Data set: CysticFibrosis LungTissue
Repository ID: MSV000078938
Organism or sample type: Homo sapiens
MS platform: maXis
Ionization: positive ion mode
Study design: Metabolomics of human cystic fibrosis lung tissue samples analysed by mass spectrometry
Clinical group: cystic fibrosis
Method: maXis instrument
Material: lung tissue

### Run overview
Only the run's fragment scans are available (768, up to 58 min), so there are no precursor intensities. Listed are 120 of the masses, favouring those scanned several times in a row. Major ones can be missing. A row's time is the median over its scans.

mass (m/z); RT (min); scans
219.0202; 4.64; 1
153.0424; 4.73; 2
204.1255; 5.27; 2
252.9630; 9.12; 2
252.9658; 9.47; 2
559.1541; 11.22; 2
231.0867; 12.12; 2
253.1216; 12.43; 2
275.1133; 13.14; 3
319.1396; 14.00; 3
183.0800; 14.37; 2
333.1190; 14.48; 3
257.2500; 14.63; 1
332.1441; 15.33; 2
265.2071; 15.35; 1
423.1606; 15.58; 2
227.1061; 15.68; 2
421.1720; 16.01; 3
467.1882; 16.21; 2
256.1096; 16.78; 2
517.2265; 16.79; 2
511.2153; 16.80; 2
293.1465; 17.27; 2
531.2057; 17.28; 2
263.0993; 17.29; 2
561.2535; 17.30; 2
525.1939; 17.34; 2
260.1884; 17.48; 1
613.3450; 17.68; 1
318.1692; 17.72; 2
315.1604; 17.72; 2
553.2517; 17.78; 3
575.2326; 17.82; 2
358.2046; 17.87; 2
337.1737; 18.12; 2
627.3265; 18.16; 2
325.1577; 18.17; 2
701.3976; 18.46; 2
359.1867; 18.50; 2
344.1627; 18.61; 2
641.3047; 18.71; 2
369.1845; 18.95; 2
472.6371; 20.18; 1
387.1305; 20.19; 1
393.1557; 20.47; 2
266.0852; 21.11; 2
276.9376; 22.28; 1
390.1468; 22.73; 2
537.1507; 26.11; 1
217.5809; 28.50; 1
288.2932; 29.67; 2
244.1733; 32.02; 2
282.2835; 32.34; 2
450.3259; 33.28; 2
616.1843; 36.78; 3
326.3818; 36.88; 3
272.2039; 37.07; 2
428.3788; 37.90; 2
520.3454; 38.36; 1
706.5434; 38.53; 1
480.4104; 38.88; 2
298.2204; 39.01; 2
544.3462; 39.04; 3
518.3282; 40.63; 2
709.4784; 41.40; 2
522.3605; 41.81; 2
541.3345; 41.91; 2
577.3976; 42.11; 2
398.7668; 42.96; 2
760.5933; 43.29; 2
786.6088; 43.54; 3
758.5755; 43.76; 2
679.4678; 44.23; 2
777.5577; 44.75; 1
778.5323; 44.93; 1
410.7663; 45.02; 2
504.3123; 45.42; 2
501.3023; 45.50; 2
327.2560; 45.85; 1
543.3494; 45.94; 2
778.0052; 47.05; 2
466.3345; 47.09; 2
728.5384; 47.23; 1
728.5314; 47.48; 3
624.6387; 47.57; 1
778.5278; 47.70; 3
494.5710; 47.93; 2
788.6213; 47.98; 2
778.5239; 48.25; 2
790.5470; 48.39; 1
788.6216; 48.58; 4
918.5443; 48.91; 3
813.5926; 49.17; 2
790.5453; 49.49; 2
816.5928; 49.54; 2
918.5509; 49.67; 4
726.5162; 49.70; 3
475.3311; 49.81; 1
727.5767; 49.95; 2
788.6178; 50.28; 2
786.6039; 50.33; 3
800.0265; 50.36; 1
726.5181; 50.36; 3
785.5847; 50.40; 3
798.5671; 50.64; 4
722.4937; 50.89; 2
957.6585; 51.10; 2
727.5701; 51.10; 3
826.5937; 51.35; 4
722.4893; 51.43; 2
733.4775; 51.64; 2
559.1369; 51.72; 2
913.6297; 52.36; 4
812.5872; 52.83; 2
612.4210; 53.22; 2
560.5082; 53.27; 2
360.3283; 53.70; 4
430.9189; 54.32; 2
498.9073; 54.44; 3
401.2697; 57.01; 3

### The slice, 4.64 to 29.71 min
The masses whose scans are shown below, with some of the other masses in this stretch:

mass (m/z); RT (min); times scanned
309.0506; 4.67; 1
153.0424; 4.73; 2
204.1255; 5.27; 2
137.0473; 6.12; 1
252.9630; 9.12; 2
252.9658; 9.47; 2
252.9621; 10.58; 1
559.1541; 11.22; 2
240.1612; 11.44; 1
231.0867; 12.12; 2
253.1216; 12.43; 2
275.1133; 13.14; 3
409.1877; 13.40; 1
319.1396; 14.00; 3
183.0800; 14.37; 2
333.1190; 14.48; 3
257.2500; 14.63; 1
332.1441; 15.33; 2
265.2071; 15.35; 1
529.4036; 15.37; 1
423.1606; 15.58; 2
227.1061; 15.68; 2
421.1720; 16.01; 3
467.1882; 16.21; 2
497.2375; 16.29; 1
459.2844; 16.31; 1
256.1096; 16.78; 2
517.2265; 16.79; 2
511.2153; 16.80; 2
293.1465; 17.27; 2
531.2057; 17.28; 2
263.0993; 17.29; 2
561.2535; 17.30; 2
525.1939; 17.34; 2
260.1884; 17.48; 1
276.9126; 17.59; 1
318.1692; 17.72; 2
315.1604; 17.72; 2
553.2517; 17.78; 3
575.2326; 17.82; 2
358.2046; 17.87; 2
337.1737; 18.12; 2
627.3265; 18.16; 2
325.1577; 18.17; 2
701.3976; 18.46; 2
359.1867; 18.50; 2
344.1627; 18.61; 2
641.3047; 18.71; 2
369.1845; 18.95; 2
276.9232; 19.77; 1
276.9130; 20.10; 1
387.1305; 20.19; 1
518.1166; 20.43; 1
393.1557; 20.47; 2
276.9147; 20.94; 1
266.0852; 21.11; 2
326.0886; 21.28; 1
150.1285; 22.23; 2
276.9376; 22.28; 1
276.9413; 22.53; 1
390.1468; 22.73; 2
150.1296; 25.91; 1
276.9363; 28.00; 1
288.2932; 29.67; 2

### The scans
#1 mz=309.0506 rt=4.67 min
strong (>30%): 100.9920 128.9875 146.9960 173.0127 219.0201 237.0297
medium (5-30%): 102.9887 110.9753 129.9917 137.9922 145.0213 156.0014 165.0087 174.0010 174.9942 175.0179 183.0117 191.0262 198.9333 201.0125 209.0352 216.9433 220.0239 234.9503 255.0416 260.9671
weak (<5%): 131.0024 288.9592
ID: Likely metal adduct ion. Estimated probability 0.73.

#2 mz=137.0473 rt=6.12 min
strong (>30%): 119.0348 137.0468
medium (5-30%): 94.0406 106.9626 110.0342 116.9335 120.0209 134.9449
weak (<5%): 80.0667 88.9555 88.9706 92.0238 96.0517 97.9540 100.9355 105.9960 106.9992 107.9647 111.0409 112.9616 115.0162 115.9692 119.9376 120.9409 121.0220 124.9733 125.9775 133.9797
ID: Ion C5H5N4O+, likely [M+H]+ of C5H4N4O; structure open. Estimated probability 0.90.
Candidates for C5H4N4O [M+H]+, with the chance of each: 10% Hypoxanthine, Oc1ncnc2nc[nH]c12; 9% Allopurinol, Oc1ncnc2n[nH]cc12; 81% not listed
Fragment ions: 92.0238 = C4H2N3+; 94.0406 = C4H4N3+; 110.0342 = C4H4N3O+; 119.0348 = C5H3N4+; 137.0468 = C5H5N4O+ precursor

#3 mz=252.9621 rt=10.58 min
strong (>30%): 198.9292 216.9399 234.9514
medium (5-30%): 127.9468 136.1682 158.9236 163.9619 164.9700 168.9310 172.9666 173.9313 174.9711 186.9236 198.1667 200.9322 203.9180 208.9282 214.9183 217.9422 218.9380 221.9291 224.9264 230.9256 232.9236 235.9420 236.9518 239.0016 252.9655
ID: Likely inorganic or metal-containing ion. A better scan would help confirm this. Estimated probability 0.54.

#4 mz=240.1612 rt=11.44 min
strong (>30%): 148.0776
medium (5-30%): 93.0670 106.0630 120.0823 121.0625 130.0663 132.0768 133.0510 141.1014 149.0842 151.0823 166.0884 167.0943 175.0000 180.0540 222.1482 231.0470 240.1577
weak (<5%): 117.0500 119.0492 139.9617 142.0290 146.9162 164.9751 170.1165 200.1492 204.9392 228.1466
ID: [M+H]+ of C13H21NO3; best candidate, uncertain: Salbutamol, CC(C)(C)NCC(O)c1ccc(O)c(CO)c1. Some main peaks are unassigned, so the spectrum may be mixed.

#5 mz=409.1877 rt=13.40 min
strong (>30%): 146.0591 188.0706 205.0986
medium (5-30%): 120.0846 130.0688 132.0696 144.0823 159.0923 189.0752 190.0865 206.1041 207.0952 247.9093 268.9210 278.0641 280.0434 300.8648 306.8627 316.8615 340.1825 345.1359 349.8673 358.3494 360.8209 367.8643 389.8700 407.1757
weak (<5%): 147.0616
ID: Tentative composition C22H25N4O4+. Estimated probability 0.88.
Fragment ions: 144.0823 = C10H10N+; 146.0591 = C9H8NO+; 159.0923 = C10H11N2+; 188.0706 = C11H10NO2+; 190.0865 = C11H12NO2+; 205.0986 = C11H13N2O2+; 345.1359 = C20H17N4O2+

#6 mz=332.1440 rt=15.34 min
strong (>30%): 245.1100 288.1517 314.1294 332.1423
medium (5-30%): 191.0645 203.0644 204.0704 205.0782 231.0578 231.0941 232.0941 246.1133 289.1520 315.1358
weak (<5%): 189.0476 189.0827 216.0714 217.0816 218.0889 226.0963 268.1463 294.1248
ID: Ion C17H19FN3O3+, likely [M+H]+ of C17H18FN3O3; structure open. Estimated probability 0.80.
Fragment ions: 189.0476 = C10H6FN2O+; 189.0827 = C11H10FN2+; 231.0578 = C12H8FN2O2+; 288.1517 = C16H19FN3O+; 314.1294 = C17H17FN3O2+; 332.1423 = C17H19FN3O3+ precursor

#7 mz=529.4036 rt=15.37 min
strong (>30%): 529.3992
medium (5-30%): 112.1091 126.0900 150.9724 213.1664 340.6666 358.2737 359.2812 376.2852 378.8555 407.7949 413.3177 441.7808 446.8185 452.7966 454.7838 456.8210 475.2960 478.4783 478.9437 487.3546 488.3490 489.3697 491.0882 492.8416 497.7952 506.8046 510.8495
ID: [M]+ of C32H53N2O4; best candidate, uncertain: Rocuronium, C=CC[N+]1(C2CC3C4CCC5CC(O)C(N6CCOCC6)CC5(C)C4CCC3(C)C2OC(C)=O)CCCC1.

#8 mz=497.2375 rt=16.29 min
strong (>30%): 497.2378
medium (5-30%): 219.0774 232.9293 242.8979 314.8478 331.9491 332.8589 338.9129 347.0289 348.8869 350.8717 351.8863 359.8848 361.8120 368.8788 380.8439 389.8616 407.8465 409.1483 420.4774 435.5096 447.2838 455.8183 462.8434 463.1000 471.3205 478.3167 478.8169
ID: Tentative composition C20H42KO11+. This ion alone may not settle the call.

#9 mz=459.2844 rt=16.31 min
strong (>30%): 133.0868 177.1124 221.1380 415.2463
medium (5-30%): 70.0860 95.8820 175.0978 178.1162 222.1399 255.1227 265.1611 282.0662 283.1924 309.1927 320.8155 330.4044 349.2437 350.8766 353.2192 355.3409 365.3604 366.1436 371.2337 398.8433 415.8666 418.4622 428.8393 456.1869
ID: Likely decaethylene glycol, OCCOCCOCCOCCOCCOCCOCCOCCOCCOCCO or a close isomer (C20H42O11, [M+H]+).

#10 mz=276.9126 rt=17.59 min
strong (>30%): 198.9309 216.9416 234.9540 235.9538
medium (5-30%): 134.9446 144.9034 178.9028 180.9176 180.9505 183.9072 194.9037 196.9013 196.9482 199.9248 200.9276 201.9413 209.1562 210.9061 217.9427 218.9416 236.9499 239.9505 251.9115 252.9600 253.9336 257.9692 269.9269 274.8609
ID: Likely inorganic or metal-containing ion. Estimated probability 0.80.

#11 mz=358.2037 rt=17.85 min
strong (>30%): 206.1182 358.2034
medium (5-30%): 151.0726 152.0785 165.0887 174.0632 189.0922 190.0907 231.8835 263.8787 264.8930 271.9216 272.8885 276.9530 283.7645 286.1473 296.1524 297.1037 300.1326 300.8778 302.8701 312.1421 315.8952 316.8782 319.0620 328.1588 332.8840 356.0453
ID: Composition C21H28NO4+; not identified further.

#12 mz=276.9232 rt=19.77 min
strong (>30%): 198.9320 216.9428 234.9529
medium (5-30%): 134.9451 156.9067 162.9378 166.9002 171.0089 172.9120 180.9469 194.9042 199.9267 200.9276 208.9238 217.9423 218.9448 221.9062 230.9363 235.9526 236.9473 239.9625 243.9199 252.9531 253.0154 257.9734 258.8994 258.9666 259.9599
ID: Likely inorganic or metal-containing ion. Estimated probability 0.80.

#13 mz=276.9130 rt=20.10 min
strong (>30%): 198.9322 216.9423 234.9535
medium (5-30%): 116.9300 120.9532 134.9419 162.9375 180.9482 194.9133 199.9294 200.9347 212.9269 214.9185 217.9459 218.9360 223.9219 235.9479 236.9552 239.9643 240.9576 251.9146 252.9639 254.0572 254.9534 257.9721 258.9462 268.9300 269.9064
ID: Likely inorganic or metal-containing ion. Estimated probability 0.80.

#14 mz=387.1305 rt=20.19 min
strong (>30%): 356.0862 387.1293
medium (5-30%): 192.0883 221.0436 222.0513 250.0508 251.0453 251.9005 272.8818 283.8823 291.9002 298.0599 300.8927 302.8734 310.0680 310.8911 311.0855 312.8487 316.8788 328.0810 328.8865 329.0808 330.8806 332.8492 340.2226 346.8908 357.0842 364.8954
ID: [M+H]+ of C22H18N4OS: Axitinib, CNC(=O)c1ccccc1Sc1ccc2c(C=Cc3ccccn3)[nH]nc2c1.

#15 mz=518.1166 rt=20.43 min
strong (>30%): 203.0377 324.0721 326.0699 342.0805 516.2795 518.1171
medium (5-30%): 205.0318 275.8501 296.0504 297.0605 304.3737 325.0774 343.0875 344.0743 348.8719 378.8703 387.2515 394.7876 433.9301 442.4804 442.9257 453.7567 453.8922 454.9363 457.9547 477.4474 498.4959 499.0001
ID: Ion C24H22ClFN3O7+, likely [M+H]+ of C24H21ClFN3O7; structure open. Estimated probability 0.75.
Candidates for C24H21ClFN3O7 [M+H]+, with the chance of each: 43% 1-hydroxymidazolam beta-glucuronide, O=C(O)C1OC(OCc2ncc3n2-c2ccc(Cl)cc2C(c2ccccc2F)=NC3)C(O)C(O)C1O; 13% 4-hydroxymidazolam beta-glucuronide, Cc1ncc2n1-c1ccc(Cl)cc1C(c1ccccc1F)=NC2OC1OC(C(=O)O)C(O)C(O)C1O; 8% O=C(O)C1OC(OCc2cnc3n2-c2ccc(Cl)cc2C(c2ccccc2F)=NC3)C(O)C(O)C1O; 36% not listed
Fragment ions: 297.0605 = C17H11ClFN2+; 342.0805 = C18H14ClFN3O+; 518.1171 = C24H22ClFN3O7+ precursor

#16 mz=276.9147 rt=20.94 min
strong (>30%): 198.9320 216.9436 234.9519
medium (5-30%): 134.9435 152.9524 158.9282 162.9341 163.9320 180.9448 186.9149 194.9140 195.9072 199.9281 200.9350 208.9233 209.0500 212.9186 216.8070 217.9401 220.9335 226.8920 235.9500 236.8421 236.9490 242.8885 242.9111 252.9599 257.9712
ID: Likely inorganic or metal-containing ion. Estimated probability 0.80.

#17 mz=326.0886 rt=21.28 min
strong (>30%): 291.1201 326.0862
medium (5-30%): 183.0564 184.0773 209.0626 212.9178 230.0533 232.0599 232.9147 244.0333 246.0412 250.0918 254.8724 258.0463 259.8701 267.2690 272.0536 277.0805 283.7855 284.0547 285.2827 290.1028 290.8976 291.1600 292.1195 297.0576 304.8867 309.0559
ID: [M+H]+ of C18H13ClFN3: Midazolam, Cc1ncc2n1-c1ccc(Cl)cc1C(c1ccccc1F)=NC2. Estimated probability 1.00.
Candidates for C18H13ClFN3 [M+H]+, with the chance of each: 100% Midazolam, Cc1ncc2n1-c1ccc(Cl)cc1C(c1ccccc1F)=NC2; 0% not listed
Fragment ions: 244.0333 = C14H8ClFN+; 258.0463 = C15H10ClFN+; 297.0576 = C17H11ClFN2+; 309.0559 = C18H11ClFN2+; 326.0862 = C18H14ClFN3+ precursor

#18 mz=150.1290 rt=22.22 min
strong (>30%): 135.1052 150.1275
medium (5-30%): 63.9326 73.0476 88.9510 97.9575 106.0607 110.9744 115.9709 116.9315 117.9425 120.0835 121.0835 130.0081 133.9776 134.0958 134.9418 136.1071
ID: Tentative composition C10H16N+. A better scan would help confirm this.

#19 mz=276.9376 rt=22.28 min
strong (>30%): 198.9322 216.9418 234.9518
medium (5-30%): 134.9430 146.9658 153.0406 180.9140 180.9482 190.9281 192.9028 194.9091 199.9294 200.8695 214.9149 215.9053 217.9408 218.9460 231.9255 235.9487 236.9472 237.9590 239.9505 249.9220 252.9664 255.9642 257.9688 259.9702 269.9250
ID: Likely inorganic or metal-containing ion. A better scan would help confirm this. Estimated probability 0.63.

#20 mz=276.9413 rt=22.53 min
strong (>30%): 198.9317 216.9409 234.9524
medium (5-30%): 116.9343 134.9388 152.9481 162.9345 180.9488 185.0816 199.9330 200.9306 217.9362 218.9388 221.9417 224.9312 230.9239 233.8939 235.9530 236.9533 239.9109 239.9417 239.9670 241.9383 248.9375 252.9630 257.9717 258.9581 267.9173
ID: Likely inorganic or metal-containing ion. Estimated probability 0.80.

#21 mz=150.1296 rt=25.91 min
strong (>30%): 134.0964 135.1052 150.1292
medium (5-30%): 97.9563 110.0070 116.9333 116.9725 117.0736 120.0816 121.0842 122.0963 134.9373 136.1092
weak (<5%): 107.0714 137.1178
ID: Tentative composition C10H16N+. Estimated probability 0.90.
Fragment ions: 120.0816 = C8H10N+; 122.0963 = C8H12N+; 134.0964 = C9H12N+; 150.1292 = C10H16N+ precursor

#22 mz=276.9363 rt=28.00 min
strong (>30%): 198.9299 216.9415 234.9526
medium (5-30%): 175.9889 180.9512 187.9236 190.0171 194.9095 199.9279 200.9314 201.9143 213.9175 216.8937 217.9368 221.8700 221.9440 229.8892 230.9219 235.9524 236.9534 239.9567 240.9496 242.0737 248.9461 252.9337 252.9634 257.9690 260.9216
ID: Likely inorganic or metal-containing ion. Estimated probability 0.80.

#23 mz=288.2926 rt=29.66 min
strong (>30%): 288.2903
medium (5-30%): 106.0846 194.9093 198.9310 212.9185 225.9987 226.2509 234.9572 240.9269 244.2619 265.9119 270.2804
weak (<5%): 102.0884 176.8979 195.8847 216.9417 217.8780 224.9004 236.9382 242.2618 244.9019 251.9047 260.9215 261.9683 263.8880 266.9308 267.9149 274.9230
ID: Tentative composition C17H38NO2+.

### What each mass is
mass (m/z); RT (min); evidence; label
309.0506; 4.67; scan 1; probably a metal adduct ion
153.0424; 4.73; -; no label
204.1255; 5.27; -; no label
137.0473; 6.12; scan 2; probably C5H4N4O [M+H]+
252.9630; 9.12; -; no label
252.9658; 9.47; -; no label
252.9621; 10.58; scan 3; probably an inorganic or metal-containing ion
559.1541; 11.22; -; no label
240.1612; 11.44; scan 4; tentatively Salbutamol, C13H21NO3 [M+H]+ (the spectrum may be mixed)
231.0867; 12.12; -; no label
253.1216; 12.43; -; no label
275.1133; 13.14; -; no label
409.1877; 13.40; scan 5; tentatively C22H25N4O4+
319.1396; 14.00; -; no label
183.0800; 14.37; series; probably a PEG-type polymer or detergent, one of a series 44.026 Da apart in neutral mass
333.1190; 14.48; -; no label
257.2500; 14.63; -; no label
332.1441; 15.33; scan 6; probably C17H18FN3O3 [M+H]+
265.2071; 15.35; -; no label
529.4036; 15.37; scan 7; tentatively Rocuronium, C32H53N2O4 [M]+
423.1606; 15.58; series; probably a PEG-type polymer or detergent, one of a series 44.026 Da apart in neutral mass
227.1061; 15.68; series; probably a PEG-type polymer or detergent, one of a series 44.026 Da apart in neutral mass
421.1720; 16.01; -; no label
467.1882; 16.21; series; probably a PEG-type polymer or detergent, one of a series 44.026 Da apart in neutral mass
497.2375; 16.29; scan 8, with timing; probably [M+K]+ of the molecule that gives 459.2844 (likely decaethylene glycol or an isomer), usually a lab contaminant
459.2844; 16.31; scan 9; likely decaethylene glycol or an isomer, C20H42O11 [M+H]+, usually a lab contaminant
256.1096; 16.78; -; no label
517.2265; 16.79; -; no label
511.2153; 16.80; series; probably a PEG-type polymer or detergent, one of a series 44.026 Da apart in neutral mass
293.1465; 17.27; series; probably a PEG-type polymer or detergent, one of a series 44.026 Da apart in neutral mass
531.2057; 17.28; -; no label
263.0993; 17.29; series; probably a PEG-type polymer or detergent, one of a series 44.026 Da apart in neutral mass
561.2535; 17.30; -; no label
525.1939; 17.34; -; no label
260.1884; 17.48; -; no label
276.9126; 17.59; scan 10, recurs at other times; probably an inorganic or metal-containing ion (perhaps background, or a peak's tail)
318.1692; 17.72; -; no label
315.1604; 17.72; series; probably a PEG-type polymer or detergent, one of a series 44.026 Da apart in neutral mass
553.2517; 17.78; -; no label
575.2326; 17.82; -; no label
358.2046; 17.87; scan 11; probably C21H28NO4+
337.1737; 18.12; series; probably a PEG-type polymer or detergent, one of a series 44.026 Da apart in neutral mass
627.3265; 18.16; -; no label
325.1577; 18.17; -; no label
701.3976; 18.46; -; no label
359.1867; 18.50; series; probably a PEG-type polymer or detergent, one of a series 44.026 Da apart in neutral mass
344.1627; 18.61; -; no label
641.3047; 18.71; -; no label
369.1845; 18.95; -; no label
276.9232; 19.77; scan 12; probably an inorganic or metal-containing ion
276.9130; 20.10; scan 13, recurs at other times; probably an inorganic or metal-containing ion (perhaps background, or a peak's tail)
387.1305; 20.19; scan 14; likely Axitinib, C22H18N4OS [M+H]+
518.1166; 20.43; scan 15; probably C24H21ClFN3O7 [M+H]+
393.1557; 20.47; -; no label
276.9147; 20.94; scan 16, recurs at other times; probably an inorganic or metal-containing ion (perhaps background, or a peak's tail)
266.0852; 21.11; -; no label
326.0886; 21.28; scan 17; Midazolam, C18H13ClFN3 [M+H]+
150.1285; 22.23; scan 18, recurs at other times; tentatively C10H16N+ (perhaps background, or a peak's tail)
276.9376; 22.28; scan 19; probably an inorganic or metal-containing ion
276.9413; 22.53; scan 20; probably an inorganic or metal-containing ion
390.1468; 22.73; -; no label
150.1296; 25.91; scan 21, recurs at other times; tentatively C10H16N+ (perhaps background, or a peak's tail)
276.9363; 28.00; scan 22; probably an inorganic or metal-containing ion
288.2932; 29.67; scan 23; tentatively C17H38NO2+

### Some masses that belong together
- At 16.31 min, 2 masses probably come from one molecule, likely decaethylene glycol or an isomer (C20H42O11), usually a lab contaminant: 459.2844 [M+H]+ and 497.2375 [M+K]+.